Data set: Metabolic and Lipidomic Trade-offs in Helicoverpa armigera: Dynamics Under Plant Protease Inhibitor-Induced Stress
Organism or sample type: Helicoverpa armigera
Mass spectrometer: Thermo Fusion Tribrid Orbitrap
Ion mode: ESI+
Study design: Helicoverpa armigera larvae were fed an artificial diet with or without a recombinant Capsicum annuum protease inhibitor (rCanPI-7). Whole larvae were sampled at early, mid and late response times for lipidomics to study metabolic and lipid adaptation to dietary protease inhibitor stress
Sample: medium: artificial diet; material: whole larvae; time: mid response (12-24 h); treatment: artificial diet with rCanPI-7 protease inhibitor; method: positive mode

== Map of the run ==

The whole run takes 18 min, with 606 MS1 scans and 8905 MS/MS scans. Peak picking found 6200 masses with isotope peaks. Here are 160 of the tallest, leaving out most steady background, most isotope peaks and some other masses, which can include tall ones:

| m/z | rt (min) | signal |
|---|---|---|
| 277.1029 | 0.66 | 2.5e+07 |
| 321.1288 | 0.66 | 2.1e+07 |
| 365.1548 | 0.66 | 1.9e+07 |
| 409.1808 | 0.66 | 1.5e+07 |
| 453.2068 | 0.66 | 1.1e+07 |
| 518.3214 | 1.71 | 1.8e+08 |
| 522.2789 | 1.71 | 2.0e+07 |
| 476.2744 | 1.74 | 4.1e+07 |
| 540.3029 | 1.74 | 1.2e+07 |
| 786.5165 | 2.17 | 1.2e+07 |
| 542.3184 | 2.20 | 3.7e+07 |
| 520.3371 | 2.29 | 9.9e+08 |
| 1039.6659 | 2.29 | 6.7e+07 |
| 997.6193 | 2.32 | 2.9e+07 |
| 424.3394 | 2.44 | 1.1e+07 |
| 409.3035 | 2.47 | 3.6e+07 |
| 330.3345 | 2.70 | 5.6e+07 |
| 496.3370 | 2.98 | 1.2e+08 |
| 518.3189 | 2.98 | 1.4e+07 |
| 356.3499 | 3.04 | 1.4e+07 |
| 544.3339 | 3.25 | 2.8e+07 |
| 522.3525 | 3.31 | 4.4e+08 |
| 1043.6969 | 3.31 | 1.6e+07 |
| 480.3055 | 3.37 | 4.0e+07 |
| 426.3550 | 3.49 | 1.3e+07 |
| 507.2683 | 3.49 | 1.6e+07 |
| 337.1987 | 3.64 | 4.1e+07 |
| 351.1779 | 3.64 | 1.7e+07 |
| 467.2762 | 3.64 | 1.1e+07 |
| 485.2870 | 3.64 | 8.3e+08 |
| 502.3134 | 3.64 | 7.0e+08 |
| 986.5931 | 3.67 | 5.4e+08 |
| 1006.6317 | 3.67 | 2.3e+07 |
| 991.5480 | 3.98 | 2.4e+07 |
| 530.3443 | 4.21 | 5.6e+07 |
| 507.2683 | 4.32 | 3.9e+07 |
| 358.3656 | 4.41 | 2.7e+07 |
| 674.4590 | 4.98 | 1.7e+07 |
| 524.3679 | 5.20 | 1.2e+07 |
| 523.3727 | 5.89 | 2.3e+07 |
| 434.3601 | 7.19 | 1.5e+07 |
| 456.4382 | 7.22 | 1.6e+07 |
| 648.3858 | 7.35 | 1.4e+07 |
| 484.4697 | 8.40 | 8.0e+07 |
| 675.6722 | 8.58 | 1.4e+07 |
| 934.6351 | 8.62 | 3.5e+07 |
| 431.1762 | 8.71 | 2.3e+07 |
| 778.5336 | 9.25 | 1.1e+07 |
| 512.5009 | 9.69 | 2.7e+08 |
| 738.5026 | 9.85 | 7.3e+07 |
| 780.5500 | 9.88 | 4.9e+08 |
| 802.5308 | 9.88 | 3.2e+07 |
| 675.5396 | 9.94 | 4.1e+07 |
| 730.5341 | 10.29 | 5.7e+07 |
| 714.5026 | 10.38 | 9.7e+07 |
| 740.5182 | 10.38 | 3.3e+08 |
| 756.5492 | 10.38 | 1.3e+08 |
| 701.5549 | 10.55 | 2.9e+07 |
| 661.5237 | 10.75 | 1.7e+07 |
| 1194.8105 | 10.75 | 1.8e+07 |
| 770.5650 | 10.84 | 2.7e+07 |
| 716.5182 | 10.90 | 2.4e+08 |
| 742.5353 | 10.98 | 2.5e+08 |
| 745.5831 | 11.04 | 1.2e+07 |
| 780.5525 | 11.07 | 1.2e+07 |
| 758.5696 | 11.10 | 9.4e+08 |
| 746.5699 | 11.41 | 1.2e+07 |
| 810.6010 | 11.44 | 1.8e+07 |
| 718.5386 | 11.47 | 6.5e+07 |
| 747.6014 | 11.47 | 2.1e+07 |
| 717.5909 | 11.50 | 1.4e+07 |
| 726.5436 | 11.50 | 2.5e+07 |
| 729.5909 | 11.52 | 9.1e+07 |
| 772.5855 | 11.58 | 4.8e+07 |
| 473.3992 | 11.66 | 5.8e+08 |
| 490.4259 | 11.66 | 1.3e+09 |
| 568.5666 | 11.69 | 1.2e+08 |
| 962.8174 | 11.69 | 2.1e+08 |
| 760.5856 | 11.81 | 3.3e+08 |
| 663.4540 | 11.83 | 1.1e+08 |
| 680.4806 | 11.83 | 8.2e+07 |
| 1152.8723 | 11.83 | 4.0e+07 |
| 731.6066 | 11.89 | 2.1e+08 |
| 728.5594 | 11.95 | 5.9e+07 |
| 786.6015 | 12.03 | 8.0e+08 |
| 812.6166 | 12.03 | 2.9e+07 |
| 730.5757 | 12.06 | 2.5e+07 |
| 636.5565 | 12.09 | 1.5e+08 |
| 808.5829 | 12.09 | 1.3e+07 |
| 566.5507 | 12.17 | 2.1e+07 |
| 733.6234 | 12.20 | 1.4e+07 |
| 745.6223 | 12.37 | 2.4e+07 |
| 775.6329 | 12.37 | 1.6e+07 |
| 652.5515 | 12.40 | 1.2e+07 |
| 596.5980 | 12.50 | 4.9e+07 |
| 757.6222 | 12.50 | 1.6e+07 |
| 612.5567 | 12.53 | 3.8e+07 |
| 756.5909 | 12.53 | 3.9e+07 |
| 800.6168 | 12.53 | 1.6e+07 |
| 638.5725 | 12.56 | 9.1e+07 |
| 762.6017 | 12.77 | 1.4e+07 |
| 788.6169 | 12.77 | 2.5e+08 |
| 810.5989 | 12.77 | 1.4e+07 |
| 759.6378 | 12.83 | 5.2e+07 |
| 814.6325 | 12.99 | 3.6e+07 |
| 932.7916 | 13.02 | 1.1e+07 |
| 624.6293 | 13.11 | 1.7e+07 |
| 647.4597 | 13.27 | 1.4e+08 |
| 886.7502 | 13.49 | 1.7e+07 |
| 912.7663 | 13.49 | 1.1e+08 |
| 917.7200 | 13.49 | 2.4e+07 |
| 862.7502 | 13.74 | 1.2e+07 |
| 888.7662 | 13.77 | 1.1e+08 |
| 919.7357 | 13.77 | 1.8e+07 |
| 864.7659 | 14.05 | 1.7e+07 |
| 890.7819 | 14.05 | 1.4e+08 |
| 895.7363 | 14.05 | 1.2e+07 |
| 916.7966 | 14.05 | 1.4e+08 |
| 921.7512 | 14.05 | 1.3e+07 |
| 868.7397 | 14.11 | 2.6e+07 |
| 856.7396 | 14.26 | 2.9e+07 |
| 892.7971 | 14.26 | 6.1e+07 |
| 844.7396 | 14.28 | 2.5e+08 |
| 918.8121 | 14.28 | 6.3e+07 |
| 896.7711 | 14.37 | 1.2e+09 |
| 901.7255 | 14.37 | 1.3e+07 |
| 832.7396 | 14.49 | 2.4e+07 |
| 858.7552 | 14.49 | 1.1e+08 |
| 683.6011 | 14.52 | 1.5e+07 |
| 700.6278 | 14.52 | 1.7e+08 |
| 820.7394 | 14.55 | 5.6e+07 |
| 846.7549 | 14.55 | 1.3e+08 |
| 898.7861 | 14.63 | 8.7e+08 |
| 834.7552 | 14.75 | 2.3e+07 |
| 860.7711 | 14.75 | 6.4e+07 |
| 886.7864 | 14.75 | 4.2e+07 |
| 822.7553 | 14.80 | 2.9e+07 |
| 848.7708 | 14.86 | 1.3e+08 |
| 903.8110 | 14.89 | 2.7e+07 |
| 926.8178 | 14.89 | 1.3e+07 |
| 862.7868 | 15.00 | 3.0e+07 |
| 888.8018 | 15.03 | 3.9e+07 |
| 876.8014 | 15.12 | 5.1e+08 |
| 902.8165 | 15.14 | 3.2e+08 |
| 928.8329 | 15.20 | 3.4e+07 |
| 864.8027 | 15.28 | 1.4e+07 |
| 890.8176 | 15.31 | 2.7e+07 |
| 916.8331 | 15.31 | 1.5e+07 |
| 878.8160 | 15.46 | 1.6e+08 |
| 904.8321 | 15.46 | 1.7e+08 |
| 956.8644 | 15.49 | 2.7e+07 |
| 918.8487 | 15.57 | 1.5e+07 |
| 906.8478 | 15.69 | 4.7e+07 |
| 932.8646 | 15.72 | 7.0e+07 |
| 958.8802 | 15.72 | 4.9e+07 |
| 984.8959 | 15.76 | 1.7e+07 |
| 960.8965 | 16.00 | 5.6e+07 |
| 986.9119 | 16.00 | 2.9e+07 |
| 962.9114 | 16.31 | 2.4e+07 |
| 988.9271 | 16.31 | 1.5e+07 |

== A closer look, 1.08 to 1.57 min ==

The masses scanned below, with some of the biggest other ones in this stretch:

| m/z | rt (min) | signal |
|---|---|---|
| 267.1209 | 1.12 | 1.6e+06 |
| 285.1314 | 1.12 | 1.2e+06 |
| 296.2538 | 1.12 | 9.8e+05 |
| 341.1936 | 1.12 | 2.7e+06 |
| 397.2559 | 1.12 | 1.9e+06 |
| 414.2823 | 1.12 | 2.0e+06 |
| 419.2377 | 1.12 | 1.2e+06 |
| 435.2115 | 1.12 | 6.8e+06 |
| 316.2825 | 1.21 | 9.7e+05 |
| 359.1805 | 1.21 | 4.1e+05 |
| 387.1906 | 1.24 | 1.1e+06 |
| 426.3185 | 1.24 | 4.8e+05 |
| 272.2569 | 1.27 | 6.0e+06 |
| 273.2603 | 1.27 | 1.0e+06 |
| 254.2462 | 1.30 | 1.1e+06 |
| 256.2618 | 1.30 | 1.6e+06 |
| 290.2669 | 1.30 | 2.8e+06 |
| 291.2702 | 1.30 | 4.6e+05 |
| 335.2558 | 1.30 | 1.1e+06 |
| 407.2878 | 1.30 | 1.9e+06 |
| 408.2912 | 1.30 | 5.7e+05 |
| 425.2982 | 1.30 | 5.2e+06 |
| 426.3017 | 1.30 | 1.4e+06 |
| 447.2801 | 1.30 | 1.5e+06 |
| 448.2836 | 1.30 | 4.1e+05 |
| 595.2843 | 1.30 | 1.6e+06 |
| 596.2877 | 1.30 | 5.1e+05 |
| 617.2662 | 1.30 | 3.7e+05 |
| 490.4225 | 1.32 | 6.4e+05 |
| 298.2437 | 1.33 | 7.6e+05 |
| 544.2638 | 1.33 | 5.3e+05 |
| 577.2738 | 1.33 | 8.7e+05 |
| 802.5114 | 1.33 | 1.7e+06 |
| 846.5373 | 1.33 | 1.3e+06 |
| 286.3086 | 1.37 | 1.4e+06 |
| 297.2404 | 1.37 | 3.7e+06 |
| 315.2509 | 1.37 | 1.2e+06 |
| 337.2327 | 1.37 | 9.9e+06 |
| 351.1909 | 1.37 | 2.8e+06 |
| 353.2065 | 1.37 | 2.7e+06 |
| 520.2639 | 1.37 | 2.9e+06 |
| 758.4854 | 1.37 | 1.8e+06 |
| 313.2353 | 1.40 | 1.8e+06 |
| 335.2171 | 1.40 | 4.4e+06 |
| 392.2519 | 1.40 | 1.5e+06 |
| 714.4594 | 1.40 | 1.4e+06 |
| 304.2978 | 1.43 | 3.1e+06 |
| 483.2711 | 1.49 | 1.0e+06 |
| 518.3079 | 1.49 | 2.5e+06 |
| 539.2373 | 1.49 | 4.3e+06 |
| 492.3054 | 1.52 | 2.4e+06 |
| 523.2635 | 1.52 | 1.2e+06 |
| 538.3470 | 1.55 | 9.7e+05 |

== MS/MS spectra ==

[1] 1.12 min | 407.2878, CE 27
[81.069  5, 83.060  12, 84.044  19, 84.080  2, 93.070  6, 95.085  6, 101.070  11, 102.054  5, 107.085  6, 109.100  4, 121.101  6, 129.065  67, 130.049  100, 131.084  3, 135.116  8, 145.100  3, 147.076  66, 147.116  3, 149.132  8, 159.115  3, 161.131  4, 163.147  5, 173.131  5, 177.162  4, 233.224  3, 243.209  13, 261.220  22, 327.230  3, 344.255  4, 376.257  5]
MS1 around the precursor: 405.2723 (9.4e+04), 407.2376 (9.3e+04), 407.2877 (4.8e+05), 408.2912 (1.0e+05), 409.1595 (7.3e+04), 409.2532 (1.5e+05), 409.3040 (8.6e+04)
C23H38N2O4, seen as [M+H]+: FA 18:3 amide of glutamine. Belongs to N-acyl amide.
Peak formulas, by exact mass:
m/z 81.069 C6H9+
m/z 83.060 C4H7N2+
m/z 84.044 C4H6NO+
m/z 93.070 C7H9+
m/z 95.085 C7H11+
m/z 101.070 C4H9N2O+
m/z 102.054 C4H8NO2+
m/z 107.085 C8H11+
m/z 109.100 C8H13+
m/z 121.101 C9H13+
m/z 129.065 C5H9N2O2+
m/z 130.049 C5H8NO3+
m/z 131.084 C10H11+
m/z 135.116 C10H15+
m/z 145.100 C11H13+
m/z 147.076 C5H11N2O3+
m/z 147.116 C11H15+
m/z 149.132 C11H17+
m/z 159.115 C12H15+
m/z 163.147 C12H19+
m/z 173.131 C13H17+
m/z 177.162 C13H21+
m/z 233.224 C17H29+ (C6H10N2O4 lost)
m/z 243.209 C18H27+ (C5H12N2O4 lost)
m/z 261.220 C18H29O+ (C5H10N2O3 lost)

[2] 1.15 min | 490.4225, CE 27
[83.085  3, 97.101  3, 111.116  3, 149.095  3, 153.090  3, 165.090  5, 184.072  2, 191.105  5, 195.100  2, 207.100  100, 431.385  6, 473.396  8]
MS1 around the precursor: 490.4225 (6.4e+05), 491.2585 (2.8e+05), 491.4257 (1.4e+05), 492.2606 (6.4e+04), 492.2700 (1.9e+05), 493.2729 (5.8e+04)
C31H52O3, [M+NH4]+: alpha-TOCHOPHERYL ACETATE or an isomer (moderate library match). CC(=O)Oc1c(C)c(C)c2c(c1C)CCC(C)(CCCC(C)CCCC(C)CCCC(C)C)O2 Chain isomers are possible. Belongs to Prenol lipids.
Peak formulas, by exact mass:
m/z 83.085 C6H11+
m/z 97.101 C7H13+
m/z 111.116 C8H15+
m/z 149.095 C10H13O+
m/z 153.090 C9H13O2+
m/z 165.090 C10H13O2+
m/z 195.100 C11H15O3+
m/z 207.100 C12H15O3+
m/z 431.385 C29H51O2+ (C2H5NO lost)

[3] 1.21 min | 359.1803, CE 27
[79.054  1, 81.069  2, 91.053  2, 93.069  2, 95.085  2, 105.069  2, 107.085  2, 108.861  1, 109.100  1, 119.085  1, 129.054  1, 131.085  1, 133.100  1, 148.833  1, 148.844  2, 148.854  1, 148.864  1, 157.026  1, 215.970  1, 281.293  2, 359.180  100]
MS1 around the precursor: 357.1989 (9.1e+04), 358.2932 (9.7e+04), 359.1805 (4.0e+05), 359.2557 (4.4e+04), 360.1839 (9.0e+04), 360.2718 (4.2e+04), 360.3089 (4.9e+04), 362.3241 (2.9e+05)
Best ion formula, uncertain: C16H27N2O7+. This spectrum alone may not be enough to confirm it.
Peak formulas, by exact mass:
m/z 79.054 C6H7+
m/z 81.069 C6H9+
m/z 91.053 C7H7+
m/z 93.069 C7H9+
m/z 95.085 C7H11+
m/z 105.069 C8H9+
m/z 107.085 C8H11+
m/z 109.100 C8H13+
m/z 119.085 C9H11+
m/z 129.054 C6H9O3+
m/z 131.085 C10H11+
m/z 133.100 C10H13+
m/z 359.180 C16H27N2O7+ (precursor)

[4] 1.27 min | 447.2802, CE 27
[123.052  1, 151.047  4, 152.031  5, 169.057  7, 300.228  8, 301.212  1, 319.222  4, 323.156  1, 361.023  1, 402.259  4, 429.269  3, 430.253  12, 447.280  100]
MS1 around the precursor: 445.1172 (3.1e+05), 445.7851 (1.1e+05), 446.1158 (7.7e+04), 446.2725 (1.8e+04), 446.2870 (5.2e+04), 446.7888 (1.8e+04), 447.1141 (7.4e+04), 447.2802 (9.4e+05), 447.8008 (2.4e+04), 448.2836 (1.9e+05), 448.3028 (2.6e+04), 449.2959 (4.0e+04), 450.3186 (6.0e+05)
Best ion formula, uncertain: C23H40N2NaO5+. This ion alone may not settle the call.
Peak formulas, by exact mass:
m/z 123.052 C4H8N2NaO+
m/z 151.047 C5H8N2NaO2+
m/z 152.031 C5H7NNaO3+
m/z 169.057 C5H10N2NaO3+
m/z 300.228 C18H31NNaO+ (C5H9NO4 lost)
m/z 402.259 C22H37NNaO4+ (CH3NO lost)
m/z 429.269 C23H38N2NaO4+ (H2O lost)
m/z 430.253 C23H37NNaO5+ (NH3 lost)
m/z 447.280 C23H40N2NaO5+ (precursor)

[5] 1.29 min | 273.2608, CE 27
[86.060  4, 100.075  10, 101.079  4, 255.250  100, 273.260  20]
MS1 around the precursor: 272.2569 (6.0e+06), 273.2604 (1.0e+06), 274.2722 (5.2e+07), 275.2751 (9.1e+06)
Ion formula C16H34NO2+; adduct and structure open. What was isolated is the M+1 isotope of that ion.

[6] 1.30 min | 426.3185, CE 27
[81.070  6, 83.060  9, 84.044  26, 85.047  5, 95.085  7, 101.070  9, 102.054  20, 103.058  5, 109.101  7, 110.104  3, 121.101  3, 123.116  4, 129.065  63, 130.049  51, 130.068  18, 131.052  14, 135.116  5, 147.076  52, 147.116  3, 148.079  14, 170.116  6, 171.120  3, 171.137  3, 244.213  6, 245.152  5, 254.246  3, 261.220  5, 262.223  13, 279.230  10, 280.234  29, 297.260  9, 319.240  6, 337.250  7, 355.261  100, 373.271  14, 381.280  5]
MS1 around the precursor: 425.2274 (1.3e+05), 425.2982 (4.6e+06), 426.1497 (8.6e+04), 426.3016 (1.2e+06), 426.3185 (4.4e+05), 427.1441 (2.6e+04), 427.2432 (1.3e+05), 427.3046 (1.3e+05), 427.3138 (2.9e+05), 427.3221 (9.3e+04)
Ion formula C24H44NO5+; adduct and structure open. Class: Steroids and steroid derivatives. A better scan would help confirm this. The spectrum may be mixed.
Peak formulas, by exact mass:
m/z 81.070 C6H9+
m/z 95.085 C7H11+
m/z 109.101 C8H13+
m/z 135.116 C10H15+
m/z 170.116 C9H16NO2+
m/z 261.220 C18H29O+ (C6H15NO4 lost)
m/z 279.230 C18H31O2+ (C6H13NO3 lost)
m/z 337.250 C24H33O+
m/z 355.261 C24H35O2+
m/z 373.271 C24H37O3+ (2 H2O + NH3 lost)

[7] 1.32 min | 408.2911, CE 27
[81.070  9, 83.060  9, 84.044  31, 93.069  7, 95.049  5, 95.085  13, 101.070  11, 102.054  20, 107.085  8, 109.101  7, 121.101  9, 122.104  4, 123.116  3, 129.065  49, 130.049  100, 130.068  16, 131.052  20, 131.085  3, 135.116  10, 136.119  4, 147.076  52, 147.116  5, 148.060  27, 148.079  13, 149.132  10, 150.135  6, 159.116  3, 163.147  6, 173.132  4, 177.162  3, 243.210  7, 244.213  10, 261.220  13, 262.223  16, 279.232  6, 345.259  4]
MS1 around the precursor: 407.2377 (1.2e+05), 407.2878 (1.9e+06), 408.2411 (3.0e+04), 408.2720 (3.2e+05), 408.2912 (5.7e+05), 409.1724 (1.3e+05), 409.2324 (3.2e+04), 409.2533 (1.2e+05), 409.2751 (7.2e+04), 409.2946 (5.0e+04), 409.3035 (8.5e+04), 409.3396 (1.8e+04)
Tentatively the lipid FA 18:3 amide of glutamine (C23H38N2O4, [M+H]+). What was isolated is the M+1 isotope of that ion.

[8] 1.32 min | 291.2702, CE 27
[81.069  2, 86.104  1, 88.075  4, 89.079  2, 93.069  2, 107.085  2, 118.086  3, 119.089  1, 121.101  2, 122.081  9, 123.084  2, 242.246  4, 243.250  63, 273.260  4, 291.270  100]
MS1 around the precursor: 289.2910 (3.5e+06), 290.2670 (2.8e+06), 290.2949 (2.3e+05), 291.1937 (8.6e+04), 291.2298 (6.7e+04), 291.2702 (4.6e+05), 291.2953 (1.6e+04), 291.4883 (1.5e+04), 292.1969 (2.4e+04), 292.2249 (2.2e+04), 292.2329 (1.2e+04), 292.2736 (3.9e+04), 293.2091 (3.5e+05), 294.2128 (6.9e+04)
Best ion formula, uncertain: C16H36NO3+. What was isolated is the M+1 isotope of that ion.

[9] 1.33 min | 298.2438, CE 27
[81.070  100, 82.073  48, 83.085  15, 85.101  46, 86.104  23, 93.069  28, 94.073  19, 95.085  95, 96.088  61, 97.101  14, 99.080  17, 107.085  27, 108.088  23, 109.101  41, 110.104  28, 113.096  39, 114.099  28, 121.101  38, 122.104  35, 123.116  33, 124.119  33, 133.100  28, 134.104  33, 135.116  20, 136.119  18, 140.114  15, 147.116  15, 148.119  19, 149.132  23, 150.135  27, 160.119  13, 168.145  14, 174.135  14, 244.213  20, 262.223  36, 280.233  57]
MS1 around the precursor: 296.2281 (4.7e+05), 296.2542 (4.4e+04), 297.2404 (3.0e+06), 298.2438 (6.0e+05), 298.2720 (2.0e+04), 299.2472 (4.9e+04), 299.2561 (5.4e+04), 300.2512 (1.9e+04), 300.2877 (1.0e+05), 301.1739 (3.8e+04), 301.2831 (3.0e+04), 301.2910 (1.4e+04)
Best ion formula, uncertain: C18H33O3+. What was isolated is the M+1 isotope of that ion.

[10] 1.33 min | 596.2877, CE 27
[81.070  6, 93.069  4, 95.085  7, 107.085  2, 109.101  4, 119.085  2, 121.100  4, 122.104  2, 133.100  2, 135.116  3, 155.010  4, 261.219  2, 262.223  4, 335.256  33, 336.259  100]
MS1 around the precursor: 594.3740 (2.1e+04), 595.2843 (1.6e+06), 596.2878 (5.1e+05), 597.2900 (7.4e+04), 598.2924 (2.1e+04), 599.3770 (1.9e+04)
By mass alone: 95.085 C7H11+, 81.070 C6H9+.

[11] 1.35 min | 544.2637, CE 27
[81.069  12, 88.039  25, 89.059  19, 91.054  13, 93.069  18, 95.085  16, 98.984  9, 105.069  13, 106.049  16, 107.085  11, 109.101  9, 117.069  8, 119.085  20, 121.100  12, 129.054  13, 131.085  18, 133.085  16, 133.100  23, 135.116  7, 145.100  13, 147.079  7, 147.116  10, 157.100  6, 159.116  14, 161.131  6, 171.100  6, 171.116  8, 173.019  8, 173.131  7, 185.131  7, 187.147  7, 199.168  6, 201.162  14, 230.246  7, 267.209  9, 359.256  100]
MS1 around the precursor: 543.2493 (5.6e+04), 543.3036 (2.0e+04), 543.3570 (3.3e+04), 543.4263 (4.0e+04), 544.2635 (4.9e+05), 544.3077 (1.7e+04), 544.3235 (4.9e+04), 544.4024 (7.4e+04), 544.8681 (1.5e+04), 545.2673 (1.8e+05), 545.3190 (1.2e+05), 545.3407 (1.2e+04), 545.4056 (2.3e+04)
By mass alone: 159.116 C12H15+, 133.100 C10H13+, 131.085 C10H11+, 121.100 C9H13+, 119.085 C9H11+, 109.101 C8H13+, 107.085 C8H11+, 106.049 C3H8NO3+, 105.069 C8H9+, 95.085 C7H11+, 93.069 C7H9+, 91.054 C7H7+, 89.059 C4H9O2+, 88.039 C3H6NO2+, 81.069 C6H9+. Possible markers: 89.059 (polyethylene glycol unit). Formula candidates: C26H43NO9P+, score 0.09.

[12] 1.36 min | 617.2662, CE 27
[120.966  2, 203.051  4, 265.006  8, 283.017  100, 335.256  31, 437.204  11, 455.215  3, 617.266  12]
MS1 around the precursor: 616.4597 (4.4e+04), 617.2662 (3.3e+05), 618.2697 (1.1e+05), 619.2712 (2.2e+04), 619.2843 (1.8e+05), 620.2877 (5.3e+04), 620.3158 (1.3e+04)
Best ion formula, uncertain: C27H47NaO12P+. This ion alone may not settle the call.
Peak formulas, by exact mass:
m/z 265.006 C6H11NaO8P+
m/z 283.017 C6H13NaO9P+
m/z 437.204 C21H35NaO6P+ (C6H12O6 lost)
m/z 617.266 C27H47NaO12P+ (precursor)

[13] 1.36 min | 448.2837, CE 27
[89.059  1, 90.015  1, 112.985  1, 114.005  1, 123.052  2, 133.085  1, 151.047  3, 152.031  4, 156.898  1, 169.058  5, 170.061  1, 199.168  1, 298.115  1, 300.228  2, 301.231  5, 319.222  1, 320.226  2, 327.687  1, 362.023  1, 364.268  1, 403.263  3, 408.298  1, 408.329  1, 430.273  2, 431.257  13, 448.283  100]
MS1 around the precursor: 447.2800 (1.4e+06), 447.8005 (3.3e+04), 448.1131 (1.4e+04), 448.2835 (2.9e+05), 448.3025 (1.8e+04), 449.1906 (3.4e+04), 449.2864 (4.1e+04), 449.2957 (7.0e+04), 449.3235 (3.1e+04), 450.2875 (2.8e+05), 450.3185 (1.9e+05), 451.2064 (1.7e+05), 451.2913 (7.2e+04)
Ion formula C22H43NO6P+; adduct and structure open. This ion alone may not settle the call.

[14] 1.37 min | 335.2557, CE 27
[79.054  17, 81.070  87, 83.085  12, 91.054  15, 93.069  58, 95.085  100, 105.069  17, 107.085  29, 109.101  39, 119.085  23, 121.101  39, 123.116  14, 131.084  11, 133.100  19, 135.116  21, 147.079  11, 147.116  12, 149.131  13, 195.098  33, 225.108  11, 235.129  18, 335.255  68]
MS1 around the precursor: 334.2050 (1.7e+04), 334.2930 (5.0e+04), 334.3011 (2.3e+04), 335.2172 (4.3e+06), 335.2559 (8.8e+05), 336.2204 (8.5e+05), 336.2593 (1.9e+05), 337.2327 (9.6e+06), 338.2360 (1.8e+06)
Tentatively the lipid MG 18:3 (C21H36O4, [M+H-H2O]+). The spectrum may be mixed.
Peak formulas, by exact mass:
m/z 79.054 C6H7+
m/z 81.070 C6H9+
m/z 83.085 C6H11+
m/z 91.054 C7H7+
m/z 93.069 C7H9+
m/z 95.085 C7H11+
m/z 105.069 C8H9+
m/z 107.085 C8H11+
m/z 109.101 C8H13+
m/z 119.085 C9H11+
m/z 121.101 C9H13+
m/z 123.116 C9H15+
m/z 131.084 C10H11+
m/z 133.100 C10H13+
m/z 135.116 C10H15+
m/z 147.079 C10H11O+ (C11H24O2 lost)
m/z 147.116 C11H15+ (C10H20O3 lost)
m/z 149.131 C11H17+ (C10H18O3 lost)
m/z 335.255 C21H35O3+ (precursor)

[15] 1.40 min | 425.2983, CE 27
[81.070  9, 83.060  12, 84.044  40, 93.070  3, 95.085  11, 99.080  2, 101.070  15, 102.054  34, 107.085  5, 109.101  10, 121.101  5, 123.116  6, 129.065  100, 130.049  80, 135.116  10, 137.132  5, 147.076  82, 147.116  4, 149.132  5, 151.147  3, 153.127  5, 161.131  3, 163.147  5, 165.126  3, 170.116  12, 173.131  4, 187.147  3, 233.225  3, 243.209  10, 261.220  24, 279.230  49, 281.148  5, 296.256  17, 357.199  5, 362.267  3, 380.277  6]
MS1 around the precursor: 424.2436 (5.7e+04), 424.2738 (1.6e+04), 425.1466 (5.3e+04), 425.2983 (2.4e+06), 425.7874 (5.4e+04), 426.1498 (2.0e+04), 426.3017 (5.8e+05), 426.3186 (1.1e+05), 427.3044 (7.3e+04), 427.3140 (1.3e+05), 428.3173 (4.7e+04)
Neutral losses: C5H7NO3 to 296.256. By mass alone: 135.116 C10H15+, 130.049 C5H8NO3+, 123.116 C9H15+, 121.101 C9H13+, 109.101 C8H13+, 102.054 C4H8NO2+, 101.070 C4H9N2O+, 95.085 C7H11+, 84.044 C4H6NO+, 83.060 C4H7N2+, 81.070 C6H9+. Possible markers: 84.044 (glutamate or glutamine fragment).

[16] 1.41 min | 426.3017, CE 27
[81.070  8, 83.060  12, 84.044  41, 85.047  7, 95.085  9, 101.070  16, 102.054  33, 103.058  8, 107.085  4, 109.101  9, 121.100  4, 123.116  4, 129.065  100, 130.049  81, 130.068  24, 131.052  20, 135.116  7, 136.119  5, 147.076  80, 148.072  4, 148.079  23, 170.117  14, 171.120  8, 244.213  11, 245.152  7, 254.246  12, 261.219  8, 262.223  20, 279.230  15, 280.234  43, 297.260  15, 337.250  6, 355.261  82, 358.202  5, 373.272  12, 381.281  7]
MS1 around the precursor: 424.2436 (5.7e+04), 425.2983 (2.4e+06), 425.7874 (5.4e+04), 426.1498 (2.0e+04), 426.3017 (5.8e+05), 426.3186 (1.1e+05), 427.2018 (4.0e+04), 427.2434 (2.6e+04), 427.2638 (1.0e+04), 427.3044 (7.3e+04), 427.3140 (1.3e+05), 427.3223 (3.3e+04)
Best ion formula, uncertain: C23H41N2O5+. What was isolated is the M+1 isotope of that ion.

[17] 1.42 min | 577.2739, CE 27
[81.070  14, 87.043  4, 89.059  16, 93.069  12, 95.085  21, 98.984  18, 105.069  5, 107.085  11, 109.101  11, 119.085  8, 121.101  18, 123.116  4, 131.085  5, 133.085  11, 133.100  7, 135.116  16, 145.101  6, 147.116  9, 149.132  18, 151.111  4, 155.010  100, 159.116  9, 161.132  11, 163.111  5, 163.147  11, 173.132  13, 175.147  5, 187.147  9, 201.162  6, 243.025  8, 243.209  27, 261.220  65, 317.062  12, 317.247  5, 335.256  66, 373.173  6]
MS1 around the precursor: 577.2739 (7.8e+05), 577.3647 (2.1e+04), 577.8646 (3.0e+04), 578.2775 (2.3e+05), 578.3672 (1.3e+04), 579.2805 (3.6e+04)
Best ion formula, uncertain: C27H46O11P+.
Peak formulas, by exact mass:
m/z 81.070 C6H9+
m/z 89.059 C4H9O2+
m/z 93.069 C7H9+
m/z 95.085 C7H11+
m/z 98.984 H4O4P+
m/z 105.069 C8H9+
m/z 107.085 C8H11+
m/z 109.101 C8H13+
m/z 119.085 C9H11+
m/z 121.101 C9H13+
m/z 123.116 C9H15+
m/z 131.085 C10H11+
m/z 133.085 C6H13O3+
m/z 133.100 C10H13+
m/z 135.116 C10H15+
m/z 145.101 C11H13+
m/z 147.116 C11H15+
m/z 149.132 C11H17+
m/z 151.111 C10H15O+
m/z 155.010 C3H8O5P+
m/z 159.116 C12H15+
m/z 161.132 C12H17+
m/z 163.111 C11H15O+
m/z 163.147 C12H19+
m/z 173.132 C13H17+
m/z 175.147 C13H19+
m/z 187.147 C14H19+
m/z 201.162 C15H21+
m/z 243.025 C6H12O8P+
m/z 243.209 C18H27+
m/z 261.220 C18H29O+
m/z 317.247 C21H33O2+
m/z 335.256 C21H35O3+
m/z 373.173 C18H30O6P+

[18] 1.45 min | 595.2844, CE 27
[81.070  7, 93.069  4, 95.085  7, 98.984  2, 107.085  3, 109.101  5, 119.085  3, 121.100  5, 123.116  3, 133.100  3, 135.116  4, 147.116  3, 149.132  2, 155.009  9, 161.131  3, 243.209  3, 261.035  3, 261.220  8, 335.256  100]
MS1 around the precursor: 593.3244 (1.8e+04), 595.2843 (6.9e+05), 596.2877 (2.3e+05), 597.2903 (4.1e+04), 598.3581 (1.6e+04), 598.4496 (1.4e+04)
Tentatively the lipid LPI 18:3 (C27H47O12P, [M+H]+). A better scan would help confirm this.
Peak formulas, by exact mass:
m/z 81.070 C6H9+
m/z 95.085 C7H11+
m/z 109.101 C8H13+
m/z 121.100 C9H13+
m/z 135.116 C10H15+
m/z 155.009 C3H8O5P+
m/z 261.220 C18H29O+
m/z 335.256 C21H35O3+

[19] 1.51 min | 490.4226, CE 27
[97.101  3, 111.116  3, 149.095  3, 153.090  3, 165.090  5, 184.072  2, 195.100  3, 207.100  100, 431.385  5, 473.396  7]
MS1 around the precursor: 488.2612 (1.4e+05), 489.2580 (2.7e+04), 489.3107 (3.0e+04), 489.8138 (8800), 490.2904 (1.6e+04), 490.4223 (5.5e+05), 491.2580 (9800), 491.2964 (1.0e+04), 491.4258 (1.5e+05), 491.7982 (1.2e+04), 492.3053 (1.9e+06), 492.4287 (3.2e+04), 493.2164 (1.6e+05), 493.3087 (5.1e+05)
Level 3: C31H52O3 | [M+NH4]+ | alpha-TOCHOPHERYL ACETATE or isomer | CC(=O)Oc1c(C)c(C)c2c(c1C)CCC(C)(CCCC(C)CCCC(C)CCCC(C)C)O2 Branching and double-bond position are not determined by this spectrum. Belongs to Lipids and lipid-like molecules / Prenol lipids.
Peak formulas, by exact mass:
m/z 97.101 C7H13+
m/z 111.116 C8H15+
m/z 149.095 C10H13O+
m/z 153.090 C9H13O2+
m/z 165.090 C10H13O2+
m/z 195.100 C11H15O3+
m/z 207.100 C12H15O3+
m/z 431.385 C29H51O2+ (C2H5NO lost)

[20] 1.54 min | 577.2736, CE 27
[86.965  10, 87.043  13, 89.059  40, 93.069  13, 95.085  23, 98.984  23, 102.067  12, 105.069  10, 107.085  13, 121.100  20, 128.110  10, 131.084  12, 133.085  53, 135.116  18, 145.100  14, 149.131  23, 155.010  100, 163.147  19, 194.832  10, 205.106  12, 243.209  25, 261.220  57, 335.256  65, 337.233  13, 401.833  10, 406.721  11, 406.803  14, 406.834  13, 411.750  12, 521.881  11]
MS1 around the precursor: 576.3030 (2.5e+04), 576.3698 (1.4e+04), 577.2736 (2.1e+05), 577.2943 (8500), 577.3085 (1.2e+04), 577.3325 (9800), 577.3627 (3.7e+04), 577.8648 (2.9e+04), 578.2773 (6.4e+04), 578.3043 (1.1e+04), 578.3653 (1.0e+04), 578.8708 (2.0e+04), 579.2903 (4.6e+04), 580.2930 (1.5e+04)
Elutes with scan 18, and together they fit one molecule, C27H47O12P, as [M+H]+ there and [M+H-H2O]+ here. So this ion is probably C27H46O11P+.
Peak formulas, by exact mass:
m/z 87.043 C4H7O2+
m/z 89.059 C4H9O2+
m/z 93.069 C7H9+
m/z 95.085 C7H11+
m/z 98.984 H4O4P+
m/z 105.069 C8H9+
m/z 107.085 C8H11+
m/z 121.100 C9H13+
m/z 131.084 C10H11+
m/z 133.085 C6H13O3+
m/z 135.116 C10H15+
m/z 145.100 C11H13+
m/z 149.131 C11H17+
m/z 155.010 C3H8O5P+
m/z 163.147 C12H19+
m/z 205.106 C9H17O5+
m/z 243.209 C18H27+
m/z 261.220 C18H29O+
m/z 335.256 C21H35O3+
m/z 337.233 C20H33O4+

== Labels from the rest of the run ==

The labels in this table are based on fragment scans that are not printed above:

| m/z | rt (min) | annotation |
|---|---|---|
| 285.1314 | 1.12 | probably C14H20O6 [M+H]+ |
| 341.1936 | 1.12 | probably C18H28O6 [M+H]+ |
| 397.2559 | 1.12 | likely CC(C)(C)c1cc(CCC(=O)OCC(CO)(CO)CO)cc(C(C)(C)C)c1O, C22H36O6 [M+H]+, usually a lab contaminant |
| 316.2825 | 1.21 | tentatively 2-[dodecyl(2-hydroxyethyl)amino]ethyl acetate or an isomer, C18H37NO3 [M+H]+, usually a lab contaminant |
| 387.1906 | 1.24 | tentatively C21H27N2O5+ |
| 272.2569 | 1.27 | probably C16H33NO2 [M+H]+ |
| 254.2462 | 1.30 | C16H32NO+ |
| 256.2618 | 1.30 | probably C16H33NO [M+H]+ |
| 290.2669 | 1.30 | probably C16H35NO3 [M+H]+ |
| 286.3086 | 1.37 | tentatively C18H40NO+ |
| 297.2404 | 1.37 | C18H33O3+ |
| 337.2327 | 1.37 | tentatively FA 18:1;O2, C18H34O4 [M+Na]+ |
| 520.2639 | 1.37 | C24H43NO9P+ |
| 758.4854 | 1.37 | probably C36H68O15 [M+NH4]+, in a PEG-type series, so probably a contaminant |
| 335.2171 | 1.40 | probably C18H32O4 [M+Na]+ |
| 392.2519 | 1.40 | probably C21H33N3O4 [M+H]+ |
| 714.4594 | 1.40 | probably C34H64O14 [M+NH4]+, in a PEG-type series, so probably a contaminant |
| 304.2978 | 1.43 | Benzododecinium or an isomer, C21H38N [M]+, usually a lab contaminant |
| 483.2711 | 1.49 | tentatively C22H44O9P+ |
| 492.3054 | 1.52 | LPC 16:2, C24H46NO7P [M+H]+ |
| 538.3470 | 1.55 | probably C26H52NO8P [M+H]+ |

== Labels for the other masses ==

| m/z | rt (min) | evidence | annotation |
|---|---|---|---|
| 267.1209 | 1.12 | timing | probably [M+H-H2O]+ of the molecule that gives 285.1314 (C14H20O6) |
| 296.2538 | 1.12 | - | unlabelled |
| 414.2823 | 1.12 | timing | probably [M+NH4]+ of the molecule that gives 397.2559 (C22H36O6), usually a lab contaminant |
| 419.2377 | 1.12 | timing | probably [M+Na]+ of the molecule that gives 397.2559 (C22H36O6), usually a lab contaminant |
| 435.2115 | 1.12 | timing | probably [M+K]+ of the molecule that gives 397.2559 (C22H36O6), usually a lab contaminant |
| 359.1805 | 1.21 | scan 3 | tentatively C16H27N2O7+ |
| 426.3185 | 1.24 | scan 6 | probably C24H44NO5+ (the spectrum may be mixed) |
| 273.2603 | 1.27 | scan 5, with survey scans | probably an isotope peak of 272.2569 |
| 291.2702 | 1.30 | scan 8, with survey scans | probably an isotope peak of 290.2669 |
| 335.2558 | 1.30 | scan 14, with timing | tentatively MG 18:3, C21H36O4 [M+H-H2O]+ (the spectrum may be mixed), though it may just be an in-source fragment of the molecule that gives 595.2843 (tentatively LPI 18:3) |
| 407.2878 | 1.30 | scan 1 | putatively FA 18:3 amide of glutamine, C23H38N2O4 [M+H]+ |
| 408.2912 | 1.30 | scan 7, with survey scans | probably an isotope peak of 407.2878 |
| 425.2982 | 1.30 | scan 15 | unlabelled |
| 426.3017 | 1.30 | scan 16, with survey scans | probably an isotope peak of 425.2982 |
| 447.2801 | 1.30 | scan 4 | tentatively C23H40N2NaO5+ |
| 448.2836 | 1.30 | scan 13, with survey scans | probably an isotope peak of 447.2801, and not the ion that its scan alone suggests |
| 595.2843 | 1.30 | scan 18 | tentatively LPI 18:3, C27H47O12P [M+H]+ |
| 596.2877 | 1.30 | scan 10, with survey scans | probably an isotope peak of 595.2843 |
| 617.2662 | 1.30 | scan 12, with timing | probably [M+Na]+ of the molecule that gives 595.2843 (tentatively LPI 18:3) |
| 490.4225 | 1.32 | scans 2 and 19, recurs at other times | tentatively alpha-TOCHOPHERYL ACETATE or an isomer, C31H52O3 [M+NH4]+ (perhaps background, or a peak's tail) |
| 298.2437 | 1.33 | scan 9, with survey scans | probably an isotope peak of 297.2404 |
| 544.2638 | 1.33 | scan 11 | unlabelled |
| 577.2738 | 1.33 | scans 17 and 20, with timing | probably [M+H-H2O]+ of the molecule that gives 595.2843 (tentatively LPI 18:3) |
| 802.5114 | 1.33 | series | likely a PEG-type polymer or detergent, one of a series with steps of C2H4O |
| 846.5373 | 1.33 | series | likely a PEG-type polymer or detergent, one of a series with steps of C2H4O |
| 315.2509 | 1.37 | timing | probably [M+H]+ of the molecule that gives 337.2327 (tentatively FA 18:1;O2) |
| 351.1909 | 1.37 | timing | probably [M+K]+ of the molecule that gives 335.2171 (C18H32O4) |
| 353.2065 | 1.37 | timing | probably [M+K]+ of the molecule that gives 337.2327 (tentatively FA 18:1;O2) |
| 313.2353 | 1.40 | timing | probably [M+H]+ of the molecule that gives 335.2171 (C18H32O4) |
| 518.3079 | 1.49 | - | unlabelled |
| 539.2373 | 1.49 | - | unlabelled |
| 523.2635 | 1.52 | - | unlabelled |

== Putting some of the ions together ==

- At 1.12 min, 4 masses probably come from one molecule, likely CC(C)(C)c1cc(CCC(=O)OCC(CO)(CO)CO)cc(C(C)(C)C)c1O (C22H36O6), usually a lab contaminant: 397.2559 [M+H]+, 419.2377 [M+Na]+, 414.2823 [M+NH4]+ and 435.2115 [M+K]+.
- At 1.12 min, 2 masses probably come from one molecule, C14H20O6: 285.1314 [M+H]+ and 267.1209 [M+H-H2O]+.
- At 1.30 min, 3 masses probably come from one molecule, tentatively LPI 18:3 (C27H47O12P): 595.2843 [M+H]+, 617.2662 [M+Na]+ and 577.2738 [M+H-H2O]+.
- At 1.37 min, 3 masses probably come from one molecule, tentatively FA 18:1;O2 (C18H34O4): 337.2327 [M+Na]+, 315.2509 [M+H]+ and 353.2065 [M+K]+.
- At 1.40 min, 3 masses probably come from one molecule, C18H32O4: 335.2171 [M+Na]+, 313.2353 [M+H]+ and 351.1909 [M+K]+.